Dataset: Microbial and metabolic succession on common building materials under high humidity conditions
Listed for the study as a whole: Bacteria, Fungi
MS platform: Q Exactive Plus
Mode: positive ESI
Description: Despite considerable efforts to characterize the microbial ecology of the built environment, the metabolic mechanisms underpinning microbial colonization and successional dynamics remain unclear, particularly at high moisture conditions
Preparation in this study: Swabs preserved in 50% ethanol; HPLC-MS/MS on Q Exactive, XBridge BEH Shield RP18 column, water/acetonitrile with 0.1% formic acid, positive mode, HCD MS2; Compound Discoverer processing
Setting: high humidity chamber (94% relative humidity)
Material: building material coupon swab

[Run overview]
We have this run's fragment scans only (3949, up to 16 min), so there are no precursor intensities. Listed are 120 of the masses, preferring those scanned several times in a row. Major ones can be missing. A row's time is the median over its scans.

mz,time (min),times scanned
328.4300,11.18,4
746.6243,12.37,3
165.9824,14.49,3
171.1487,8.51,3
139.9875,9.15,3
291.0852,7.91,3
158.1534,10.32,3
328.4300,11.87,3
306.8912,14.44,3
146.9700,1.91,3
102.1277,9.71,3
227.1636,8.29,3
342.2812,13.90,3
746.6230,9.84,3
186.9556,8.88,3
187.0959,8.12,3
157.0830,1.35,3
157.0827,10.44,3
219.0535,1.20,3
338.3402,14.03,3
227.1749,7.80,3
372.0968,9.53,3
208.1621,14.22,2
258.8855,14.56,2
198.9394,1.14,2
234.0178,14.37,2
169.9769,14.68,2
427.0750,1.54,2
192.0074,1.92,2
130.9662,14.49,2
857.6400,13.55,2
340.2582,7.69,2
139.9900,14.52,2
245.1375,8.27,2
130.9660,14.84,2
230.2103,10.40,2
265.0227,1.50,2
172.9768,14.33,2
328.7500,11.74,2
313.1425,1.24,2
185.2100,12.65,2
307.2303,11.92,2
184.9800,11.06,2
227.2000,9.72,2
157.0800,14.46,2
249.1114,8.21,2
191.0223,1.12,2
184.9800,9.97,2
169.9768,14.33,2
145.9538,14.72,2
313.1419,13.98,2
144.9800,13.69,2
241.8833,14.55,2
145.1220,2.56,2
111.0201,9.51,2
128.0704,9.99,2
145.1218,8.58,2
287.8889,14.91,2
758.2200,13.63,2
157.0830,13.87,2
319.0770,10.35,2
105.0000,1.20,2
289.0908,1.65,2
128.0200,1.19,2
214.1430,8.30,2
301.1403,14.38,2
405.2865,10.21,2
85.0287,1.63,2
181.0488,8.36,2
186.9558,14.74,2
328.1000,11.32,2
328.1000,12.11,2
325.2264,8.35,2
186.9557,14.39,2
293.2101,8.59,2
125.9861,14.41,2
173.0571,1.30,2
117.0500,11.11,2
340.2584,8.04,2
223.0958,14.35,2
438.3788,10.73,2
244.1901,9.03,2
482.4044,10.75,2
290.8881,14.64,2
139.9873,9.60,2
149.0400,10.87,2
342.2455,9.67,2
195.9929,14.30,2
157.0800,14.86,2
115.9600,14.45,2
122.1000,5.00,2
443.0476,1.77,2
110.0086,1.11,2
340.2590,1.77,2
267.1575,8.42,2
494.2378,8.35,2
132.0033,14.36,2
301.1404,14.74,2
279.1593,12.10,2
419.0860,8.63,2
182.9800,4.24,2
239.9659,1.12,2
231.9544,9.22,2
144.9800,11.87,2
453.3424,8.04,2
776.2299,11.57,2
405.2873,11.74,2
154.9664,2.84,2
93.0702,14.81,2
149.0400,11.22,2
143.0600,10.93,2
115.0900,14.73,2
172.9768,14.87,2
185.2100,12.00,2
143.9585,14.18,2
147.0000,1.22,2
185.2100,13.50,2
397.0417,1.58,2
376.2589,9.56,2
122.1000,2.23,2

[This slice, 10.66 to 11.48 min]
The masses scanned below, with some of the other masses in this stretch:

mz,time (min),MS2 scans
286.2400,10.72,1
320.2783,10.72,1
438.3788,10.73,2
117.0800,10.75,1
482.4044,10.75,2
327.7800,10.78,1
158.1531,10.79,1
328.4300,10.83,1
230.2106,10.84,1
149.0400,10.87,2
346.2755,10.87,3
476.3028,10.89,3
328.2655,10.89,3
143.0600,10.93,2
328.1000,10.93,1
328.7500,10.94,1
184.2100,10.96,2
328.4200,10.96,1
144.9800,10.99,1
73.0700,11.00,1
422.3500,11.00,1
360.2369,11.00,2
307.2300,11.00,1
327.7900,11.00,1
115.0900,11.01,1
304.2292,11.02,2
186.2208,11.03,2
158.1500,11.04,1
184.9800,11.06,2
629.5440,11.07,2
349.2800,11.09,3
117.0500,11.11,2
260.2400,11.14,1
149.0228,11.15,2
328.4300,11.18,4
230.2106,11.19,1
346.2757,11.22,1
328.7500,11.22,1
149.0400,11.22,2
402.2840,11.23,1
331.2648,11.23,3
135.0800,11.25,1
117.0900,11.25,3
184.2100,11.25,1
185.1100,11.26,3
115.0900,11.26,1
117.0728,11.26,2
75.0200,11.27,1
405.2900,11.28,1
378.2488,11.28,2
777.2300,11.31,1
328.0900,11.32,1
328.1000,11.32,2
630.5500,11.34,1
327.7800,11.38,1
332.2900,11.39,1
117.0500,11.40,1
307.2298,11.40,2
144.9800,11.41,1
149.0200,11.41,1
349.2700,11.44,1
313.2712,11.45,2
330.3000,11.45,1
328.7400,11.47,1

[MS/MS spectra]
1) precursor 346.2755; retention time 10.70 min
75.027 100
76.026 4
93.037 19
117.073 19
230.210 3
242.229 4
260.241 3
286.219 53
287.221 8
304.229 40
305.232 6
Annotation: Precursor loses C3H6 to 304.229. Candidate ion formulas, none certain: C19H40NO2S+ 0.11.

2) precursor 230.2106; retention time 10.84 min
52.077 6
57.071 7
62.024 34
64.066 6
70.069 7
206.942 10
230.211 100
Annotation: Likely formula C13H27NO2 ([M+H]+, ion C13H28NO2+).
Candidates for C13H27NO2 [M+H]+, with the chance of each:
- 6% dodecylcarbamic acid, CCCCCCCCCCCCNC(=O)O
- 6% dodecyl carbamate, CCCCCCCCCCCCOC(N)=O
- 88% something else
Fragment ions:
- 57.071 C4H9+
- 62.024 CH4NO2+
- 230.211 C13H28NO2+ (precursor)

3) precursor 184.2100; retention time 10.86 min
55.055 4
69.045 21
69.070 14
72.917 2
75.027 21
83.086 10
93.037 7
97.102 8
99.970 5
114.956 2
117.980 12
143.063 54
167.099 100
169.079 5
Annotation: Unassigned.

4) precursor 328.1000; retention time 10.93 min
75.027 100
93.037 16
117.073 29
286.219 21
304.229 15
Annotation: Candidate ion formulas, none certain: C18H18NO3S+ 0.43.

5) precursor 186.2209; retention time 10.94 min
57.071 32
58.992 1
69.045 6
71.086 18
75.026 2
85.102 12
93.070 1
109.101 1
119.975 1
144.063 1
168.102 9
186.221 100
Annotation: Ion formula C12H28N+; adduct and structure open. Likely class: Organonitrogen compounds.
Fragment ions:
- 57.071 C4H9+
- 71.086 C5H11+
- 85.102 C6H13+
- 186.221 C12H28N+ (precursor)

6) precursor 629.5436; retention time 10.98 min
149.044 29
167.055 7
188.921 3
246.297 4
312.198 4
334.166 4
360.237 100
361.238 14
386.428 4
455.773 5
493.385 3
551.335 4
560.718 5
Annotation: Candidate ion formulas, none certain: C36H73N2O6+ 0.33.

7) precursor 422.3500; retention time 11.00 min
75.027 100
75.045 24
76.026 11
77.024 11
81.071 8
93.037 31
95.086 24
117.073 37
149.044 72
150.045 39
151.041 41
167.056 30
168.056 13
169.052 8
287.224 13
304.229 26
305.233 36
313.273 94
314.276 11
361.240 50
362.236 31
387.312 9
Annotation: By mass alone: 95.086 C7H11+, 81.071 C6H9+, 77.024 C2H5O3+, 75.045 C3H7O2+.

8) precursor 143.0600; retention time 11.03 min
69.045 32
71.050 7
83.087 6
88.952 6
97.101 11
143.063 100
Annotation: By mass alone: 71.050 C4H7O+, 69.045 C3H5N2+.

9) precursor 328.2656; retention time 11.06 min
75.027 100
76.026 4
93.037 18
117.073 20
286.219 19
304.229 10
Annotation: Precursor loses C3H6 to 286.219. Candidate ion formulas, none certain: C19H38NOS+ 0.73. The first would be C19H37NOS as [M+H]+. Assuming C19H38NOS+: peaks explained: 286.219 C16H32NOS+, 117.073 C6H13S+, 93.037 C3H9OS+, 75.027 C3H7S+.

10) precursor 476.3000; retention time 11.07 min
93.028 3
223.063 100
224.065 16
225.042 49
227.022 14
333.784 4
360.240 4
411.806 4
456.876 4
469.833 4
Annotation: Reads as siloxane background ion.

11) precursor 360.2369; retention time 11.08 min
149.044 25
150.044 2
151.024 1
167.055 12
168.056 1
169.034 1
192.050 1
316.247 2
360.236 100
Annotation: Reads as siloxane background ion.

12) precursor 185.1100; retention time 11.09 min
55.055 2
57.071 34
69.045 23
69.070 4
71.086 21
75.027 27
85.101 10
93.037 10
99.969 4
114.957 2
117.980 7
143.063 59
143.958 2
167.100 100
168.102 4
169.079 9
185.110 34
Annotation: Precursor loses H2O to 167.100, C3H6 to 143.063. By mass alone: 85.101 C6H13+, 71.086 C5H11+, 69.045 C3H5N2+, 57.071 C4H9+.

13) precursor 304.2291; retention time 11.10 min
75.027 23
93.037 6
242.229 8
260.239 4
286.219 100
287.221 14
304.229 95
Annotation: Precursor loses H2O to 286.219. Candidate ion formulas, none certain: C16H34NO2S+ 0.37.

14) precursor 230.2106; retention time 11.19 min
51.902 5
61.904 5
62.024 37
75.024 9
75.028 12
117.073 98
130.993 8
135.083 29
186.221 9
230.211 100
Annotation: Ion formula probably C13H28NO2+. Much of the strong signal is not assigned to this ion.

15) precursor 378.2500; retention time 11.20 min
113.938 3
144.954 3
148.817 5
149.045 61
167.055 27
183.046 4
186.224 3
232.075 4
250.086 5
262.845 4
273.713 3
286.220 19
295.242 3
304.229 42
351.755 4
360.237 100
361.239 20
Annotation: No annotation.

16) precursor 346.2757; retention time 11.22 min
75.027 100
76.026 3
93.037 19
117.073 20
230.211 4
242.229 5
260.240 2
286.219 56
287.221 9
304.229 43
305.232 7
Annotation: Precursor loses C3H6 to 304.229. Candidate ion formulas, none certain: C19H40NO2S+ 0.13.

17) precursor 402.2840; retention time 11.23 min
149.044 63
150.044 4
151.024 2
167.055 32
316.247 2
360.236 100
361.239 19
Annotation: Reads as siloxane background ion.

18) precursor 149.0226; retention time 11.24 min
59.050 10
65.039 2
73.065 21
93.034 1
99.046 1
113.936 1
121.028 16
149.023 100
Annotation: Ion formula C8H5O3+; adduct and structure open.

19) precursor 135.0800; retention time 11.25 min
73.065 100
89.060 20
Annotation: Ion formula probably C9H11O+.

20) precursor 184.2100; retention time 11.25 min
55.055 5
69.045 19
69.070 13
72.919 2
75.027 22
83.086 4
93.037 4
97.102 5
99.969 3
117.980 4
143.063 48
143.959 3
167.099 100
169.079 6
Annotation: Unknown.

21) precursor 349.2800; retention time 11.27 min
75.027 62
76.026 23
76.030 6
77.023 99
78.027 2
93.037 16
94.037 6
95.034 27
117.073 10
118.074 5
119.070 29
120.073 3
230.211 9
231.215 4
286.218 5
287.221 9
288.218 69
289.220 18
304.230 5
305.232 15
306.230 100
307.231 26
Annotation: By mass alone: 119.070 C5H11O3+, 77.023 C2H5O3+.

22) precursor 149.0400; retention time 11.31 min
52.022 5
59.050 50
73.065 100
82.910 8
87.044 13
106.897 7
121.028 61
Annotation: By mass alone: 73.065 C4H9O+, 59.050 C3H7O+.

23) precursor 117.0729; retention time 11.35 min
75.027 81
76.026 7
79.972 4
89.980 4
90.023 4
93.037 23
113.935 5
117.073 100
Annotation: Ion formula C6H13S+; adduct and structure open.
Fragment ions:
- 75.027 C3H7S+ (loss of C3H6)
- 117.073 C6H13S+ (precursor)

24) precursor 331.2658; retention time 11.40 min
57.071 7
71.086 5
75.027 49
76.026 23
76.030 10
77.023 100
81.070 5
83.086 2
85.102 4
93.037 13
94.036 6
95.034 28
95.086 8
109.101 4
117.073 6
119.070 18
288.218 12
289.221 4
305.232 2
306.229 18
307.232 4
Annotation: By mass alone: 119.070 C5H11O3+, 95.086 C7H11+, 81.070 C6H9+, 77.023 C2H5O3+, 57.071 C4H9+.

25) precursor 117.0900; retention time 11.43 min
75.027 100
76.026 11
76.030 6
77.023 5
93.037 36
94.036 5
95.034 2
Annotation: Ion formula probably C6H13O2+. A better scan would help confirm this. Much of the strong signal is not assigned to this ion.

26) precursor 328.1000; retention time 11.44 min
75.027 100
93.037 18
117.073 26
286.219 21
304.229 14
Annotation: Candidate ion formulas, none certain: C18H18NO3S+ 0.49.

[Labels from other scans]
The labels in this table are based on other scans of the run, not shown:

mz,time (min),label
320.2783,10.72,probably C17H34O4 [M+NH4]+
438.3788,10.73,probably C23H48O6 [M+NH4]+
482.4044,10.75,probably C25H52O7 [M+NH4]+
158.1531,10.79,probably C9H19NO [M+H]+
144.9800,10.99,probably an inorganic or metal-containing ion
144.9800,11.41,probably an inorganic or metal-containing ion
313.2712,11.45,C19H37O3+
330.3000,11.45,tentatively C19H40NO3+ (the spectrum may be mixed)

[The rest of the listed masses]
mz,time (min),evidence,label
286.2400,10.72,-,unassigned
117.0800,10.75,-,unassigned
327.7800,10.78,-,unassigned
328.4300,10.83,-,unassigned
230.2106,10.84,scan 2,probably C13H27NO2 [M+H]+
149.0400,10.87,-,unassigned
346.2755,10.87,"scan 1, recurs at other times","unassigned (perhaps background, or a peak's tail)"
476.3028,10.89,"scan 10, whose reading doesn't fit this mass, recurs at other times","unassigned (perhaps background, or a peak's tail)"
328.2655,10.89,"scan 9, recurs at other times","unassigned (perhaps background, or a peak's tail)"
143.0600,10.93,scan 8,unassigned
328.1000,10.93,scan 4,unassigned
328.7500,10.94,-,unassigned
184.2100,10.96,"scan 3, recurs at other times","unassigned (perhaps background, or a peak's tail)"
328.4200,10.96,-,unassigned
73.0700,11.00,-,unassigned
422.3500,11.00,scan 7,unassigned
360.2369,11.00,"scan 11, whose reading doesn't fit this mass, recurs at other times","unassigned (perhaps background, or a peak's tail)"
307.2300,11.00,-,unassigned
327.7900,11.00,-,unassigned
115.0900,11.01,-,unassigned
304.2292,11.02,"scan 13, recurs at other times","unassigned (perhaps background, or a peak's tail)"
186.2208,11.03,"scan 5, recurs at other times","C12H28N+ (perhaps background, or a peak's tail)"
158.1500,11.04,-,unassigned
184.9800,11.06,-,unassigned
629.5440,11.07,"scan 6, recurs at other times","unassigned (perhaps background, or a peak's tail)"
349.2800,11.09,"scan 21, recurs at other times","unassigned (perhaps background, or a peak's tail)"
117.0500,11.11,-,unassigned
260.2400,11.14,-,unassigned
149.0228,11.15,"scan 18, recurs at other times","probably C8H5O3+ (perhaps background, or a peak's tail)"
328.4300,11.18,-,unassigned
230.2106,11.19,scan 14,tentatively C13H28NO2+ (the spectrum may be mixed)
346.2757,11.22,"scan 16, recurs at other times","unassigned (perhaps background, or a peak's tail)"
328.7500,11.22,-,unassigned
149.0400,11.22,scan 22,unassigned
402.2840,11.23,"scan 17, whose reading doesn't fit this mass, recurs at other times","unassigned (perhaps background, or a peak's tail)"
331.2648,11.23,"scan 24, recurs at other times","unassigned (perhaps background, or a peak's tail)"
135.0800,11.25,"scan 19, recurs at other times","tentatively C9H11O+ (perhaps background, or a peak's tail)"
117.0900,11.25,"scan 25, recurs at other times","tentatively C6H13O2+ (the spectrum may be mixed) (perhaps background, or a peak's tail)"
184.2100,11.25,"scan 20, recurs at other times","unassigned (perhaps background, or a peak's tail)"
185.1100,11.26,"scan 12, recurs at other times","unassigned (perhaps background, or a peak's tail)"
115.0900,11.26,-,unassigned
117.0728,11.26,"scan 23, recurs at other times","C6H13S+ (perhaps background, or a peak's tail)"
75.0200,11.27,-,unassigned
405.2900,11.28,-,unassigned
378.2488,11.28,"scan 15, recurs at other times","unassigned (perhaps background, or a peak's tail)"
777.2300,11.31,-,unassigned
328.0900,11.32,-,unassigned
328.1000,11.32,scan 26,unassigned
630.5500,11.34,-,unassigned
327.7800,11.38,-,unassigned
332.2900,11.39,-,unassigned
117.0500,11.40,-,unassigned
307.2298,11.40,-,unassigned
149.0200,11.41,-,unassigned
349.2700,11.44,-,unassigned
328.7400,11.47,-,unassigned